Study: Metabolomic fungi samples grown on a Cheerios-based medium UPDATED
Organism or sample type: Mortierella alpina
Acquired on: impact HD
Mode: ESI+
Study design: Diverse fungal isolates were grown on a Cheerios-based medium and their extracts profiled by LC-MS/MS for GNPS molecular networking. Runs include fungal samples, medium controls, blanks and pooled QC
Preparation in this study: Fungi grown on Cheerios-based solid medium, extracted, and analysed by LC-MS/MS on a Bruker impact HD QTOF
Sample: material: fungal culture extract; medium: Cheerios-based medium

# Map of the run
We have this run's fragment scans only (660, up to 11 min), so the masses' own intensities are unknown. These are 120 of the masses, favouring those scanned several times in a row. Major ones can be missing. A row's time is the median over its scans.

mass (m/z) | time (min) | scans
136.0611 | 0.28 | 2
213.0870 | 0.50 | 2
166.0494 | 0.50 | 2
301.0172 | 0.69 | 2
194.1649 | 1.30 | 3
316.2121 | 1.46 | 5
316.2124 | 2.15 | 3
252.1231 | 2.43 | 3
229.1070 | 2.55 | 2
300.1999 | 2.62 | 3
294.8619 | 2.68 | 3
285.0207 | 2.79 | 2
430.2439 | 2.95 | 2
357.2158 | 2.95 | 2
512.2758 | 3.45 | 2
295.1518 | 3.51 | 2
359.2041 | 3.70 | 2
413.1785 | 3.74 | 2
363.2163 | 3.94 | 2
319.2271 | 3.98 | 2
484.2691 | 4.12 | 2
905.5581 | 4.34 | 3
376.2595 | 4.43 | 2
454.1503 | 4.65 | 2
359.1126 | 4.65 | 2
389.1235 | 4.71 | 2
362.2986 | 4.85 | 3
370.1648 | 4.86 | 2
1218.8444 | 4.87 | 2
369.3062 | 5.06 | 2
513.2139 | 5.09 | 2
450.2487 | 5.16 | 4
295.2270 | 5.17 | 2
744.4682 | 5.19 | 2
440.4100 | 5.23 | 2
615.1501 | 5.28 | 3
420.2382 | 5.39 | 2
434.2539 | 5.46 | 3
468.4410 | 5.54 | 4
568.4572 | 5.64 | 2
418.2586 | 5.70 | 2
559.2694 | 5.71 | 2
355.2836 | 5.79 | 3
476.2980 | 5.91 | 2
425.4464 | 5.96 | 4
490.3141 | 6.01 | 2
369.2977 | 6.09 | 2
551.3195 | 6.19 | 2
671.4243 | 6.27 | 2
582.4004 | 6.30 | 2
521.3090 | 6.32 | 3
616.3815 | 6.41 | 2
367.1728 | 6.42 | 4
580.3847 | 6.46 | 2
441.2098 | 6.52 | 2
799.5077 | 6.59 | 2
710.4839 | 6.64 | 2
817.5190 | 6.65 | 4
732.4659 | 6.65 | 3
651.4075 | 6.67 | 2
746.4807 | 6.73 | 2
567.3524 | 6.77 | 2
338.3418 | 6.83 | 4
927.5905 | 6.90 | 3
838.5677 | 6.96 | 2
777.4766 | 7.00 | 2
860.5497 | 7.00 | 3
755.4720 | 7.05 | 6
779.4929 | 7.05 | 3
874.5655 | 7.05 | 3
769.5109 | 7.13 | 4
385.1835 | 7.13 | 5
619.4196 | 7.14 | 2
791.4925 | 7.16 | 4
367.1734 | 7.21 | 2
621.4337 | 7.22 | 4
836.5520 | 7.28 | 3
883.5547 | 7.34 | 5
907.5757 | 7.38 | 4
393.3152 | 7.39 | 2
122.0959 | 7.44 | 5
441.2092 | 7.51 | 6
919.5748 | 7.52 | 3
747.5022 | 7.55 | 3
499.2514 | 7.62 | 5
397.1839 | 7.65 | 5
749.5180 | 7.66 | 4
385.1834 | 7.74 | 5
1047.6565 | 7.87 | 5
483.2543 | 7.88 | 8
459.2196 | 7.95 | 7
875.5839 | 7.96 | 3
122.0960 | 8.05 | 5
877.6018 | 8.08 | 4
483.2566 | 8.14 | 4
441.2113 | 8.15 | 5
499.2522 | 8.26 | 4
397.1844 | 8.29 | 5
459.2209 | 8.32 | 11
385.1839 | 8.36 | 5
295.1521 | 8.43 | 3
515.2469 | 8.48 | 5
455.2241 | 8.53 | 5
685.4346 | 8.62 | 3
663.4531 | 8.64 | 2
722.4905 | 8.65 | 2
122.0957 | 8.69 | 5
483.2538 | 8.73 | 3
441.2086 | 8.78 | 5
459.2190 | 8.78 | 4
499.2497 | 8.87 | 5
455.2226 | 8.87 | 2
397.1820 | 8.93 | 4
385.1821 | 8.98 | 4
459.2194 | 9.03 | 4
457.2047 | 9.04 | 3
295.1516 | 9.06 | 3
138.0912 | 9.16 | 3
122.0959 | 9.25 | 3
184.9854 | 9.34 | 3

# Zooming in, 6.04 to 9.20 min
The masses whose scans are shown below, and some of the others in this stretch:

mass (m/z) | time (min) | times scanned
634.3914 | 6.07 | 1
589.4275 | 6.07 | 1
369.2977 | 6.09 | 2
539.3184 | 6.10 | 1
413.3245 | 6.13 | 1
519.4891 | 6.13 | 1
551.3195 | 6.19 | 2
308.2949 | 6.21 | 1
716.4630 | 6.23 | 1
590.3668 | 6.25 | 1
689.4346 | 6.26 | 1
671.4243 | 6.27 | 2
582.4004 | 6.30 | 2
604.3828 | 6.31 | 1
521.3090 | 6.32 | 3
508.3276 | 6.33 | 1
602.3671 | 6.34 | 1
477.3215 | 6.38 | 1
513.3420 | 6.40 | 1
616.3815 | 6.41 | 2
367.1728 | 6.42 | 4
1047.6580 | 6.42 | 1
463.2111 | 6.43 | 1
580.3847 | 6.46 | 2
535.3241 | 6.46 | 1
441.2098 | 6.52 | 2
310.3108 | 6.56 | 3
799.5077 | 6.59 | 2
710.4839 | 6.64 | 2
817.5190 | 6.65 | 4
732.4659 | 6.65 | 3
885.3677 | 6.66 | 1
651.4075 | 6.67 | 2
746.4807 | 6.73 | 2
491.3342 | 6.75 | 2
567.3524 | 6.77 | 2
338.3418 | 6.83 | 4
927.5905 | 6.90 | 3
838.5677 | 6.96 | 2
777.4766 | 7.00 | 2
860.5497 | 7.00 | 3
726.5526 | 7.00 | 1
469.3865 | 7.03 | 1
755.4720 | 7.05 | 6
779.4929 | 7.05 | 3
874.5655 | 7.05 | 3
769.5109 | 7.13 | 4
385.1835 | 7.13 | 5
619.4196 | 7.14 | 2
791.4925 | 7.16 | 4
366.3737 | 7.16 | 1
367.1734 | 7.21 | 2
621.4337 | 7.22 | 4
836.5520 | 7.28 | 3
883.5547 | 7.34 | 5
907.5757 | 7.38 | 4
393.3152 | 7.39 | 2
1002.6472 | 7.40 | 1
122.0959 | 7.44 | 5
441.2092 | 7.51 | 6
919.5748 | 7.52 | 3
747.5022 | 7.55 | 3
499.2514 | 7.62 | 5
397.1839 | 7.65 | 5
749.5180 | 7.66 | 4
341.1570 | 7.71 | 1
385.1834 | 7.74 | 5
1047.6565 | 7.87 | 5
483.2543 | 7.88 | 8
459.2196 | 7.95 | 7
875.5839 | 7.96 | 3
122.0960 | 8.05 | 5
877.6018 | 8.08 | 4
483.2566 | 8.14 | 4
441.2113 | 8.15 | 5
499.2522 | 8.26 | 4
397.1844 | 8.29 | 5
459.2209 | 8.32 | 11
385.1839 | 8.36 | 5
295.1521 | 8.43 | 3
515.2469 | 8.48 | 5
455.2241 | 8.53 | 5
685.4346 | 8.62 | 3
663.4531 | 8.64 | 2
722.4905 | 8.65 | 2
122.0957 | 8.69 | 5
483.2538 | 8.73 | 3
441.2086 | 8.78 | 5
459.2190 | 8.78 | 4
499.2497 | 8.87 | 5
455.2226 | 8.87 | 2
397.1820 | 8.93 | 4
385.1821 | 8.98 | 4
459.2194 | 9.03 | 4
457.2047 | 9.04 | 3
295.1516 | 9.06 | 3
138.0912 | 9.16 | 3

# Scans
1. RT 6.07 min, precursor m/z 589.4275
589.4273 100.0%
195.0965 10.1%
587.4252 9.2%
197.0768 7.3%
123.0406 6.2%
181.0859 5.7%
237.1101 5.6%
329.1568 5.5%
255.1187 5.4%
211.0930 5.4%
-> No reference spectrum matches. No formula scored well.

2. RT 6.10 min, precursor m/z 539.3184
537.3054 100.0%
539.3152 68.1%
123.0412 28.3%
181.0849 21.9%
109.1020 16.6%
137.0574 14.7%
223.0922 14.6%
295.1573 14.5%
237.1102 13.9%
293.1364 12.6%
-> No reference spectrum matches. No formula scored well.

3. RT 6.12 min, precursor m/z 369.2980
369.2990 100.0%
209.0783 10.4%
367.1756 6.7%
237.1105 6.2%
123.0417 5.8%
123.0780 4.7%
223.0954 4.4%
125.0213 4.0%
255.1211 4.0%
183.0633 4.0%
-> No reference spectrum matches. No formula scored well.

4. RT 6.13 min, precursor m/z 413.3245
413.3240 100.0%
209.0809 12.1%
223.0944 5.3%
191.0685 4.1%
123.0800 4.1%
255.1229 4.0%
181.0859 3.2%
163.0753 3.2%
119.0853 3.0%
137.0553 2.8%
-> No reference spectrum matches. No formula scored well. Small ions: 123.0800 C8H11O+, 119.0853 C9H11+.

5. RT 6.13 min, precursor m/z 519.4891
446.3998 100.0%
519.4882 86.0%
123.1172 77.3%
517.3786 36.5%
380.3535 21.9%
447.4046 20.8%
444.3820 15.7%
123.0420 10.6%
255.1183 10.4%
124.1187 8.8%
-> Ion C33H63N2O2+, likely [M+H]+ of C33H62N2O2; structure open. This scan alone may not settle the call. (p = 0.74).
Ranked candidates for C33H62N2O2 [M+H]+:
  CCCCCCCCCCCCCCCCCCCCC1CC(=O)N(C2CC(C)(C)NC(C)(C)C2)C1=O (in silico), p=0.13
  not listed, p=0.87
Peaks:
  519.4882 = precursor
  446.3998 = C29H52NO2+ (C4H11N lost)
  123.1172 = C9H15+

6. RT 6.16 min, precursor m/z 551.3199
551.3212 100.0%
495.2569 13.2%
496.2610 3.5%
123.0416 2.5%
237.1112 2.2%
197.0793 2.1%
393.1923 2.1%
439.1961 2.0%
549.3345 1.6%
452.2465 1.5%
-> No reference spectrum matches. No formula scored well. Mass differences fit C4H8 to 495.2569.

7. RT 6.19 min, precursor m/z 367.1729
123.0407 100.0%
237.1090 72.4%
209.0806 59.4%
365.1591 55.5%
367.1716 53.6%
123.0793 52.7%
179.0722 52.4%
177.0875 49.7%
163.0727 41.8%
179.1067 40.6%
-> Ion formula probably C17H28NaO7+. The call may need more than this one scan. (p = 0.65).
Peaks:
  367.1716 = precursor
  237.1090 = C11H18NaO4+ (C6H10O3 lost)
  179.1067 = C11H15O2+ (C6H13NaO5 lost)
  177.0875 = C9H14NaO2+ (C8H14O5 lost)
  163.0727 = C8H12NaO2+
  123.0793 = C8H11O+

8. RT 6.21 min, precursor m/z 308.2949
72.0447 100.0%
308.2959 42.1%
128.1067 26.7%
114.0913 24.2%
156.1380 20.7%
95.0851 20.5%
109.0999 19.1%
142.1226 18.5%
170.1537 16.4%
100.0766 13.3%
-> A weak lead: FA 18:2 amide of dimethylamine, C20H37NO, [M+H]+. (p = 0.59).
Peaks:
  308.2959 = precursor
  170.1537 = C10H20NO+ (C10H18 lost)
  156.1380 = C9H18NO+ (C11H20 lost)
  142.1226 = C8H16NO+ (C12H22 lost)
  128.1067 = C7H14NO+ (C13H24 lost)
  114.0913 = C6H12NO+ (C14H26 lost)
  109.0999 = C8H13+ (C12H25NO lost)
  95.0851 = C7H11+
  72.0447 = C3H6NO+

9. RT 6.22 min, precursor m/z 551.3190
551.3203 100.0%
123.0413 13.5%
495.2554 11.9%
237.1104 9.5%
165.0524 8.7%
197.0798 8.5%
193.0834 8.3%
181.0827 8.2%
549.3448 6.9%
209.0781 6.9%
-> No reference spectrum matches. Candidate ion formulas, none certain: C28H48NaO9+ 0.19. Mass differences fit C4H8 to 495.2554.

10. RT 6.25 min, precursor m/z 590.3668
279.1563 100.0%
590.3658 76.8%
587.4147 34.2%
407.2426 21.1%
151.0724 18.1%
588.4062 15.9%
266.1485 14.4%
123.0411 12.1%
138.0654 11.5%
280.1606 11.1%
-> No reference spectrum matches. No formula scored well. Small ions: 138.0654 C6H8N3O+.

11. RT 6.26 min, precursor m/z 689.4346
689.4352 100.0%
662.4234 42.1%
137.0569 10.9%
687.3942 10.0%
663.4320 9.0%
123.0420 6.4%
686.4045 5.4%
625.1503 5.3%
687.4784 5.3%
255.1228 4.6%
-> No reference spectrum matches. No formula scored well. Mass differences fit HCN to 662.4234.

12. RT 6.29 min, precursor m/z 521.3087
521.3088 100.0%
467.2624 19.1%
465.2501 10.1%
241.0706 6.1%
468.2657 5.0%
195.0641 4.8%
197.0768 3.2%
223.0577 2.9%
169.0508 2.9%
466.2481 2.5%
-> The ion is C27H46NaO8+. This scan alone may not settle the call.

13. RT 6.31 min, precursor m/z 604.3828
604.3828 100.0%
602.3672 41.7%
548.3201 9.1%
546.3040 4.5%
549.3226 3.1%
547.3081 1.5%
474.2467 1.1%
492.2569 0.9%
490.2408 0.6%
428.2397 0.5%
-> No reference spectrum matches. Candidate ion formulas, none certain: C34H54NO8+ 0.18. Mass differences fit C4H8 to 548.3201.

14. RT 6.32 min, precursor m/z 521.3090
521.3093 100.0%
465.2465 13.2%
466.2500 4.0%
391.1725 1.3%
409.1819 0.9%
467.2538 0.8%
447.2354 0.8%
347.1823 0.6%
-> Ion C27H46NaO8+, likely [M+Na]+ of C27H46O8; structure open. (p = 0.85).
Peaks:
  521.3093 = precursor
  465.2465 = C23H38NaO8+ (C4H8 lost)
  447.2354 = C23H36NaO7+ (C4H10O lost)
  409.1819 = C19H30NaO8+ (C8H16 lost)
  391.1725 = C19H28NaO7+ (C8H18O lost)
  347.1823 = C18H28NaO5+ (C9H18O3 lost)

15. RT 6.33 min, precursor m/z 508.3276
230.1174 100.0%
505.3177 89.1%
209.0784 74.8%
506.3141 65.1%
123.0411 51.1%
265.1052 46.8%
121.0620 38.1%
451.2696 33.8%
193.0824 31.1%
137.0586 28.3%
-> Ion formula probably C28H46NO7+. This scan alone may not settle the call.

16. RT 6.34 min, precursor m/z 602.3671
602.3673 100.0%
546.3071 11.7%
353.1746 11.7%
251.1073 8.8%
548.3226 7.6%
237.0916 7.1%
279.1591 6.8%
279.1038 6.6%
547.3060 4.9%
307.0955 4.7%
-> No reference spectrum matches. No formula scored well.

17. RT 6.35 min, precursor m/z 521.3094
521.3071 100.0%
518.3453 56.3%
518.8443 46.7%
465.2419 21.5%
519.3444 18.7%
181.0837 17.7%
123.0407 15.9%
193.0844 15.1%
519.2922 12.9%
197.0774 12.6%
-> The ion is C27H46NaO8+. This scan alone may not settle the call.

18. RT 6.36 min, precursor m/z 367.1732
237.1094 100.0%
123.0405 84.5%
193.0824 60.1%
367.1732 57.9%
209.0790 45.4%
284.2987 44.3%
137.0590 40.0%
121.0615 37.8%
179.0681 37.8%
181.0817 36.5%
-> Ion formula probably C17H28NaO7+. The call may need more than this one scan. (p = 0.55).
Peaks:
  367.1732 = precursor
  237.1094 = C11H18NaO4+ (C6H10O3 lost)
  193.0824 = C9H14NaO3+ (C8H14O4 lost)
  179.0681 = C8H12NaO3+ (C9H16O4 lost)
  137.0590 = C8H9O2+
  121.0615 = C6H10NaO+

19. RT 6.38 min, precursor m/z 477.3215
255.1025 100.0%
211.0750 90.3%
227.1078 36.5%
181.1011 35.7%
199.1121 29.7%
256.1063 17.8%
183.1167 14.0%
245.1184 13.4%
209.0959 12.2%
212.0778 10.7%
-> Ion formula probably C28H45O6+. This scan alone may not settle the call. (p = 0.79).
Peaks:
  211.0750 = C14H11O2+
  209.0959 = C15H13O+
  199.1121 = C14H15O+
  183.1167 = C14H15+
  181.1011 = C14H13+

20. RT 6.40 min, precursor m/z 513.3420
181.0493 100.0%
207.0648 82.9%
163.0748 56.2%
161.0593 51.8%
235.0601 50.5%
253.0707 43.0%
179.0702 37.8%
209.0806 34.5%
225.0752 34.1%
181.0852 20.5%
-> Ion C28H49O8+, likely [M+H]+ of C28H48O8; structure open. (p = 0.85).
Peaks:
  253.0707 = C12H13O6+
  235.0601 = C12H11O5+
  225.0752 = C11H13O5+
  207.0648 = C11H11O4+
  181.0852 = C10H13O3+
  181.0493 = C9H9O4+
  179.0702 = C10H11O3+
  163.0748 = C10H11O2+
  161.0593 = C10H9O2+

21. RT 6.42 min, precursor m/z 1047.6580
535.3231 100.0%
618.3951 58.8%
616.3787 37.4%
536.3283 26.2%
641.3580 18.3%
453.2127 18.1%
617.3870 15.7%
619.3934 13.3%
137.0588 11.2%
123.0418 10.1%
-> Comes out with scan 20, and the two masses fit one molecule, C28H48O8, as [M+H]+ there and [2M+Na]+ here. The ion is then C56H96NaO16+.
Peaks:
  619.3934 = C37H56NaO6+
  137.0588 = C8H9O2+

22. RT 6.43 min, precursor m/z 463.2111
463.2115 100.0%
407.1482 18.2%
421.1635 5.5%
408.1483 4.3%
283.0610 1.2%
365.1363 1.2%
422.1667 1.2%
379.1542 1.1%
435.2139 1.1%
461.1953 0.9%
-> Ion formula probably C28H31O6+. (p = 0.72).
Ranked candidates for C28H30O6 [M+H]+:
  Mangostenone B, CC(C)=CCc1c(O)c2c(c3c(=O)c4c(O)c5c(cc4oc13)OC(C)(C)C=C5)CCC(C)(C)O2, p=0.08
  COc1ccc(-c2coc3c4c(c(CC=C(C)C)c(OC)c3c2=O)OC(C)(C)C=C4)cc1OC, p=0.07
  morusin trimethyl ether, COc1ccc(-c2oc3c4c(cc(OC)c3c(=O)c2CC=C(C)C)OC(C)(C)C=C4)c(OC)c1, p=0.05
  COc1ccc(-c2coc3c(CC=C(C)C)c4c(c(OC)c3c2=O)C=CC(C)(C)O4)cc1OC, p=0.05
  not listed, p=0.75
Peaks:
  463.2115 = precursor
  435.2139 = C27H31O5+ (CO lost)
  421.1635 = C25H25O6+ (C3H6 lost)
  407.1482 = C24H23O6+ (C4H8 lost)
  379.1542 = C23H23O5+ (C5H8O lost)
  365.1363 = C22H21O5+ (C6H10O lost)

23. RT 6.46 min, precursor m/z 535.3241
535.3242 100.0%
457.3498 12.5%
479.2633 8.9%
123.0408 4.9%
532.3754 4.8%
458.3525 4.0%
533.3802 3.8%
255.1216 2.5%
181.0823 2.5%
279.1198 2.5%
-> Elutes with scan 20, and the two masses fit one molecule, C28H48O8, as [M+H]+ there and [M+Na]+ here. The ion is then C28H48NaO8+.

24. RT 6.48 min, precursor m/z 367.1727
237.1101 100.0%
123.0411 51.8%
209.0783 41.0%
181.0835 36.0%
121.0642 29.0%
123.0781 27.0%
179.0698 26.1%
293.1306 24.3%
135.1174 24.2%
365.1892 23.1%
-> Ion formula probably C17H28NaO7+. The call may need more than this one scan. (p = 0.68).
Peaks:
  181.0835 = C8H14NaO3+ (C9H14O4 lost)
  179.0698 = C10H11O3+
  135.1174 = C10H15+
  123.0781 = C6H12NaO+
  121.0642 = C8H9O+

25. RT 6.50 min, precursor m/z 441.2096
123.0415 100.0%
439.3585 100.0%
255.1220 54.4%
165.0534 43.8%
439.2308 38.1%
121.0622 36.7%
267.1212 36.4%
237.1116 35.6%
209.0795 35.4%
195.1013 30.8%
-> Ion C20H34NaO9+, likely [M+Na]+ of C20H34O9; structure open. This scan alone may not settle the call. (p = 0.80).
Peaks:
  267.1212 = C14H19O5+
  255.1220 = C13H19O5+ (C7H15NaO4 lost)
  237.1116 = C13H17O4+
  195.1013 = C11H15O3+
  165.0534 = C9H9O3+
  121.0622 = C6H10NaO+

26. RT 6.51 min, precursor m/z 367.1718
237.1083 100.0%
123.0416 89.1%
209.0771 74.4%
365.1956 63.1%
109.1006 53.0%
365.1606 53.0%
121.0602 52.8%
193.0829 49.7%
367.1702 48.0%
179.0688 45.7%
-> Ion formula probably C17H28NaO7+. The call may need more than this one scan. (p = 0.55).
Peaks:
  367.1702 = precursor
  237.1083 = C11H18NaO4+ (C6H10O3 lost)
  193.0829 = C9H14NaO3+ (C8H14O4 lost)
  179.0688 = C10H11O3+
  109.1006 = C8H13+

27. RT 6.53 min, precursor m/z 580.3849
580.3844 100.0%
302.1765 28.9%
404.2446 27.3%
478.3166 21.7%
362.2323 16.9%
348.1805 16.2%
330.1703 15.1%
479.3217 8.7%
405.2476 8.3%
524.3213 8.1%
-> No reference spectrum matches. No formula scored well. Mass differences fit C4H8 to 524.3213.

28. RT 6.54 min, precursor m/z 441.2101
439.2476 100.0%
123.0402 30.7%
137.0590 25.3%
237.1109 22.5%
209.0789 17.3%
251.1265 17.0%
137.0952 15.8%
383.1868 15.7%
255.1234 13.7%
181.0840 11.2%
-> The ion is C20H34NaO9+. This scan alone may not settle the call.

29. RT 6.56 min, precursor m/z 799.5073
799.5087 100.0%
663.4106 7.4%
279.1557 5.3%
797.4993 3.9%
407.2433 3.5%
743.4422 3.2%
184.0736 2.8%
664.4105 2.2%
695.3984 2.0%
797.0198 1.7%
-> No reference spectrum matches. No formula scored well. Mass differences fit C4H8 to 743.4422.

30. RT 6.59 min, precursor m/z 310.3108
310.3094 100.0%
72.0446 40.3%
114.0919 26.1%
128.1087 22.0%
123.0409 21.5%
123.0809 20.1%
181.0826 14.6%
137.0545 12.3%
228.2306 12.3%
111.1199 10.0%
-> Ion formula probably C20H40NO+.

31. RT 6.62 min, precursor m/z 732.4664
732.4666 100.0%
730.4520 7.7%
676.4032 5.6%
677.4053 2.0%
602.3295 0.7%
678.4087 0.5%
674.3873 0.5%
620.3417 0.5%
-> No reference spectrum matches. Candidate ion formulas, none certain: C41H66NO10+ 0.09. Mass differences fit C4H8 to 676.4032.

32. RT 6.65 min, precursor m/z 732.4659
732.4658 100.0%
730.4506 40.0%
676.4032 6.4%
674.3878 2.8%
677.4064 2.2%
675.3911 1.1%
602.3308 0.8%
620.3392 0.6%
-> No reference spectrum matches. Candidate ion formulas, none certain: C34H71NO13P+ 0.22. Mass differences fit C4H8 to 676.4032.

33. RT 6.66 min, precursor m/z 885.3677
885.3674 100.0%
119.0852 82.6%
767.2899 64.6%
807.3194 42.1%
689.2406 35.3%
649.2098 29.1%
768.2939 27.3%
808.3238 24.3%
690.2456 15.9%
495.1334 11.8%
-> Tentatively CC(C)(c1ccccc1)c1ccc(OP2(=O)OCC3(CO2)COP(=O)(Oc2ccc(C(C)(C)c4ccccc4)cc2C(C)(C)c2ccccc2)OC3)c(C(C)(C)c2ccccc2)c1 (C53H58O8P2, [M+H]+). (p = 0.55).
Ranked candidates for C53H58O8P2 [M+H]+:
  CC(C)(c1ccccc1)c1ccc(OP2(=O)OCC3(CO2)COP(=O)(Oc2ccc(C(C)(C)c4ccccc4)cc2C(C)(C)c2ccccc2)OC3)c(C(C)(C)c2ccccc2)c1, p=0.55
  not listed, p=0.45
Peaks:
  885.3674 = precursor
  808.3238 = C47H54O8P2+•
  807.3194 = C47H53O8P2+ (C6H6 lost)
  119.0852 = C9H11+

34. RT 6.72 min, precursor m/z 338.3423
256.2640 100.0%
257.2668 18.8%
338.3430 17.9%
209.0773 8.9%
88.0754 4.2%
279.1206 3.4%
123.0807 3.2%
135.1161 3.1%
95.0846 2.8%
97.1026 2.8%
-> The ion is C22H44NO+. This scan alone may not settle the call.

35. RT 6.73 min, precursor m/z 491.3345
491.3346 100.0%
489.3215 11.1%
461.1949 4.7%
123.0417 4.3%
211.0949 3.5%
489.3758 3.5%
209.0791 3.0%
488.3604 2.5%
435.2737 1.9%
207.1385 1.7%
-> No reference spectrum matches. No formula scored well.

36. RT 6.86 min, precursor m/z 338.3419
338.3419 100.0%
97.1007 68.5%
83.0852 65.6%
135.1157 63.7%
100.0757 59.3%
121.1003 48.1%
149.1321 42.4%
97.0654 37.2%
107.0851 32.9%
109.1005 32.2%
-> Lipid FA 22:1 amide (C22H43NO, [M+H]+), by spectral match. Belongs to fatty acid amide.
Peaks:
  338.3419 = precursor
  149.1321 = C11H17+
  135.1157 = C10H15+
  121.1003 = C9H13+
  109.1005 = C8H13+
  107.0851 = C8H11+
  100.0757 = C5H10NO+
  97.1007 = C7H13+
  97.0654 = C6H9O+
  83.0852 = C6H11+

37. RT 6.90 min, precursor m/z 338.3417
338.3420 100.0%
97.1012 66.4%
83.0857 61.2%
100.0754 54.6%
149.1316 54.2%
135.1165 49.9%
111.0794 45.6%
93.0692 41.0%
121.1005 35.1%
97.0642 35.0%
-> The ion is C22H44NO+. (p = 1.00).
Peaks:
  338.3420 = precursor
  149.1316 = C11H17+
  135.1165 = C10H15+
  121.1005 = C9H13+
  111.0794 = C7H11O+
  100.0754 = C5H10NO+
  97.1012 = C7H13+
  97.0642 = C6H9O+
  93.0692 = C7H9+
  83.0857 = C6H11+

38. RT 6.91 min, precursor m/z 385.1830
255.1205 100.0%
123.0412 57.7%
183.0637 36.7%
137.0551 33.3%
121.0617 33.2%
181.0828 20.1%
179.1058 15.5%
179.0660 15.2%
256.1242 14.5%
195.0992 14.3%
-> Ion formula probably C17H30NaO8+. (p = 0.60).
Peaks:
  255.1205 = C11H20NaO5+ (C6H10O3 lost)
  195.0992 = C9H16NaO3+ (C8H14O5 lost)
  183.0637 = C9H11O4+
  181.0828 = C8H14NaO3+
  179.1058 = C11H15O2+
  121.0617 = C6H10NaO+

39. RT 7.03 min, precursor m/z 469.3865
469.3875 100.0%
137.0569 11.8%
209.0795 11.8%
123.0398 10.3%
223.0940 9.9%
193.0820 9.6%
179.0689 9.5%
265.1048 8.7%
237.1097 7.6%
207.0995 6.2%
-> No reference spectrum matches. No formula scored well.

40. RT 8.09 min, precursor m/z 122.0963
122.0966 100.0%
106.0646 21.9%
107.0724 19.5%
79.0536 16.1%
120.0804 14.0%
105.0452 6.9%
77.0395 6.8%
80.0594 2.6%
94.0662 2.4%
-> The ion is C8H12N+. (p = 1.00). Class: Pyridines and derivatives.
Peaks:
  122.0966 = precursor
  107.0724 = C7H9N+•
  106.0646 = C7H8N+ (CH4 lost)
  79.0536 = C6H7+ (C2H5N lost)

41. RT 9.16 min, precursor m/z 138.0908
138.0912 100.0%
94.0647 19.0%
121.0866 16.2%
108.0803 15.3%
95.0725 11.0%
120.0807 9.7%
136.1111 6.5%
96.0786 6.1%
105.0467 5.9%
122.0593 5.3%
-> Ion C8H12NO+, likely [M+H]+ of C8H11NO; structure open. (p = 0.90).
Peaks:
  138.0912 = precursor
  122.0593 = C7H8NO+ (CH4 lost)
  120.0807 = C8H10N+ (H2O lost)
  108.0803 = C7H10N+ (CH2O lost)
  94.0647 = C6H8N+ (C2H4O lost)

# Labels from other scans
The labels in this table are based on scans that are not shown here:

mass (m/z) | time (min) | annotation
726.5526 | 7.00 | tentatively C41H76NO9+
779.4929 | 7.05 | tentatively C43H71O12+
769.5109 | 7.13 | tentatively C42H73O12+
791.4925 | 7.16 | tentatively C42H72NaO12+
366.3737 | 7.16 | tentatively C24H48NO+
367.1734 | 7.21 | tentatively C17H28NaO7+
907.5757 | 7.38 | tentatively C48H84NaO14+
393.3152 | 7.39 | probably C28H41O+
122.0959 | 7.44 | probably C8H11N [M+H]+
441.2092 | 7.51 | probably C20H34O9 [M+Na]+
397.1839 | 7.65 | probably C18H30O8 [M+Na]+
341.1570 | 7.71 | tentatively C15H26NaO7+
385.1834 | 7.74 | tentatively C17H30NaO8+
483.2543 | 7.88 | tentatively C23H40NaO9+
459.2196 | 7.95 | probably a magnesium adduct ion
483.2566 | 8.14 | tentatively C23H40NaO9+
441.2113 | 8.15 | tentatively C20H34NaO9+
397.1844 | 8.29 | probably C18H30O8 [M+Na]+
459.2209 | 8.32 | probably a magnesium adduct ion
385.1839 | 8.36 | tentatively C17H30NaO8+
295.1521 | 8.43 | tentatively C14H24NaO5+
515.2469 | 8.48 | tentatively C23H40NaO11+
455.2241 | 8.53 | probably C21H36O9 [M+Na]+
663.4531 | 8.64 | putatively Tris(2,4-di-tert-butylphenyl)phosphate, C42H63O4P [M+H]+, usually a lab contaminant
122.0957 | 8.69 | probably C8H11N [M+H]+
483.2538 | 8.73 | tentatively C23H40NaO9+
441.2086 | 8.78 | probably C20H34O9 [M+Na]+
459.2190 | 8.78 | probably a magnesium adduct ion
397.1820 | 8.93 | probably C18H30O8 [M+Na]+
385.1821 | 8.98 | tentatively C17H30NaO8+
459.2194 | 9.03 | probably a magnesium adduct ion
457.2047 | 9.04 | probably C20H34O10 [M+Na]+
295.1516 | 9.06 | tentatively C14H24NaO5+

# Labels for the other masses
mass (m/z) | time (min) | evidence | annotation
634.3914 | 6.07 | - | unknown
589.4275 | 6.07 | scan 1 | unknown
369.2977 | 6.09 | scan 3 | unknown
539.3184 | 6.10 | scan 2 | unknown
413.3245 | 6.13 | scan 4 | unknown
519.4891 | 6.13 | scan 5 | probably C33H62N2O2 [M+H]+
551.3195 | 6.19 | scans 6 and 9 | unknown
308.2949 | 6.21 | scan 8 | tentatively FA 18:2 amide of dimethylamine, C20H37NO [M+H]+
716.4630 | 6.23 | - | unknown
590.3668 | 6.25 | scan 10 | unknown
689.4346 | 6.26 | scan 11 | unknown
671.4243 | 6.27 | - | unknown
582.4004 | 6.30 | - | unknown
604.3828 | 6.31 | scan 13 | unknown
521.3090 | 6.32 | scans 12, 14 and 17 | probably C27H46O8 [M+Na]+
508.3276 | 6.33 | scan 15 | tentatively C28H46NO7+
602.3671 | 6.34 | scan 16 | unknown
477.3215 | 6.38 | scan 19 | tentatively C28H45O6+
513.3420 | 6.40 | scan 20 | probably C28H48O8 [M+H]+
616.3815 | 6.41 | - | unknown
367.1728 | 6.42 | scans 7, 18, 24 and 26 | tentatively C17H28NaO7+
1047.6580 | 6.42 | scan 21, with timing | probably [2M+Na]+ of the molecule that gives 513.3420 (C28H48O8)
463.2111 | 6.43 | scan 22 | tentatively C28H31O6+
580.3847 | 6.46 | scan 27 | unknown
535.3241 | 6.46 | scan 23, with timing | probably [M+Na]+ of the molecule that gives 513.3420 (C28H48O8)
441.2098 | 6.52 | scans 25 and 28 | probably C20H34O9 [M+Na]+
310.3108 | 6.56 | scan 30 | tentatively C20H40NO+
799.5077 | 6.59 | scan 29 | unknown
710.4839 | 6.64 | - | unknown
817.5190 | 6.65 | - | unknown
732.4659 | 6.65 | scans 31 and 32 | unknown
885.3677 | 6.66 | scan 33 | tentatively CC(C)(c1ccccc1)c1ccc(OP2(=O)OCC3(CO2)COP(=O)(Oc2ccc(C(C)(C)c4ccccc4)cc2C(C)(C)c2ccccc2)OC3)c(C(C)(C)c2ccccc2)c1, C53H58O8P2 [M+H]+, usually a lab contaminant
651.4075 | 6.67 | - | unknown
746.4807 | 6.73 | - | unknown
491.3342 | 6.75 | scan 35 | unknown
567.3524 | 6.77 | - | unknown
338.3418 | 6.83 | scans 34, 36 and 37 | putatively FA 22:1 amide, C22H43NO [M+H]+, usually a lab contaminant
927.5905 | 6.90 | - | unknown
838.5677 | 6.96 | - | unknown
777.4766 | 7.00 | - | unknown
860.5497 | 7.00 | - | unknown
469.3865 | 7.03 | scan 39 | unknown
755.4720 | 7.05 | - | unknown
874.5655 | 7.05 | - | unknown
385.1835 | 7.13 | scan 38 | tentatively C17H30NaO8+
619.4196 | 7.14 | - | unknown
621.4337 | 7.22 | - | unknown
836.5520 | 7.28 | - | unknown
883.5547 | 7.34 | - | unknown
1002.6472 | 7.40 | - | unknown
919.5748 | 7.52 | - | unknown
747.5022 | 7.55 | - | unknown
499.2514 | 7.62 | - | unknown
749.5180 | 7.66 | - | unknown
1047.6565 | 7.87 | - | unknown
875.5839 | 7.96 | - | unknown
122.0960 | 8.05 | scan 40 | C8H12N+
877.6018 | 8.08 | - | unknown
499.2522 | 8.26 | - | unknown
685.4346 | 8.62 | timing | probably [M+Na]+ of the molecule that gives 663.4531 (putatively Tris(2,4-di-tert-butylphenyl)phosphate), usually a lab contaminant
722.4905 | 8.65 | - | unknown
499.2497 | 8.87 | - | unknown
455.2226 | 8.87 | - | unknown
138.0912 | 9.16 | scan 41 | probably C8H11NO [M+H]+

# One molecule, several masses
- At 6.40 min, 3 masses probably come from one molecule, C28H48O8: 513.3420 [M+H]+, 535.3241 [M+Na]+ and 1047.6580 [2M+Na]+.
- At 8.64 min, 2 masses probably come from one molecule, putatively Tris(2,4-di-tert-butylphenyl)phosphate (C42H63O4P), usually a lab contaminant: 663.4531 [M+H]+ and 685.4346 [M+Na]+.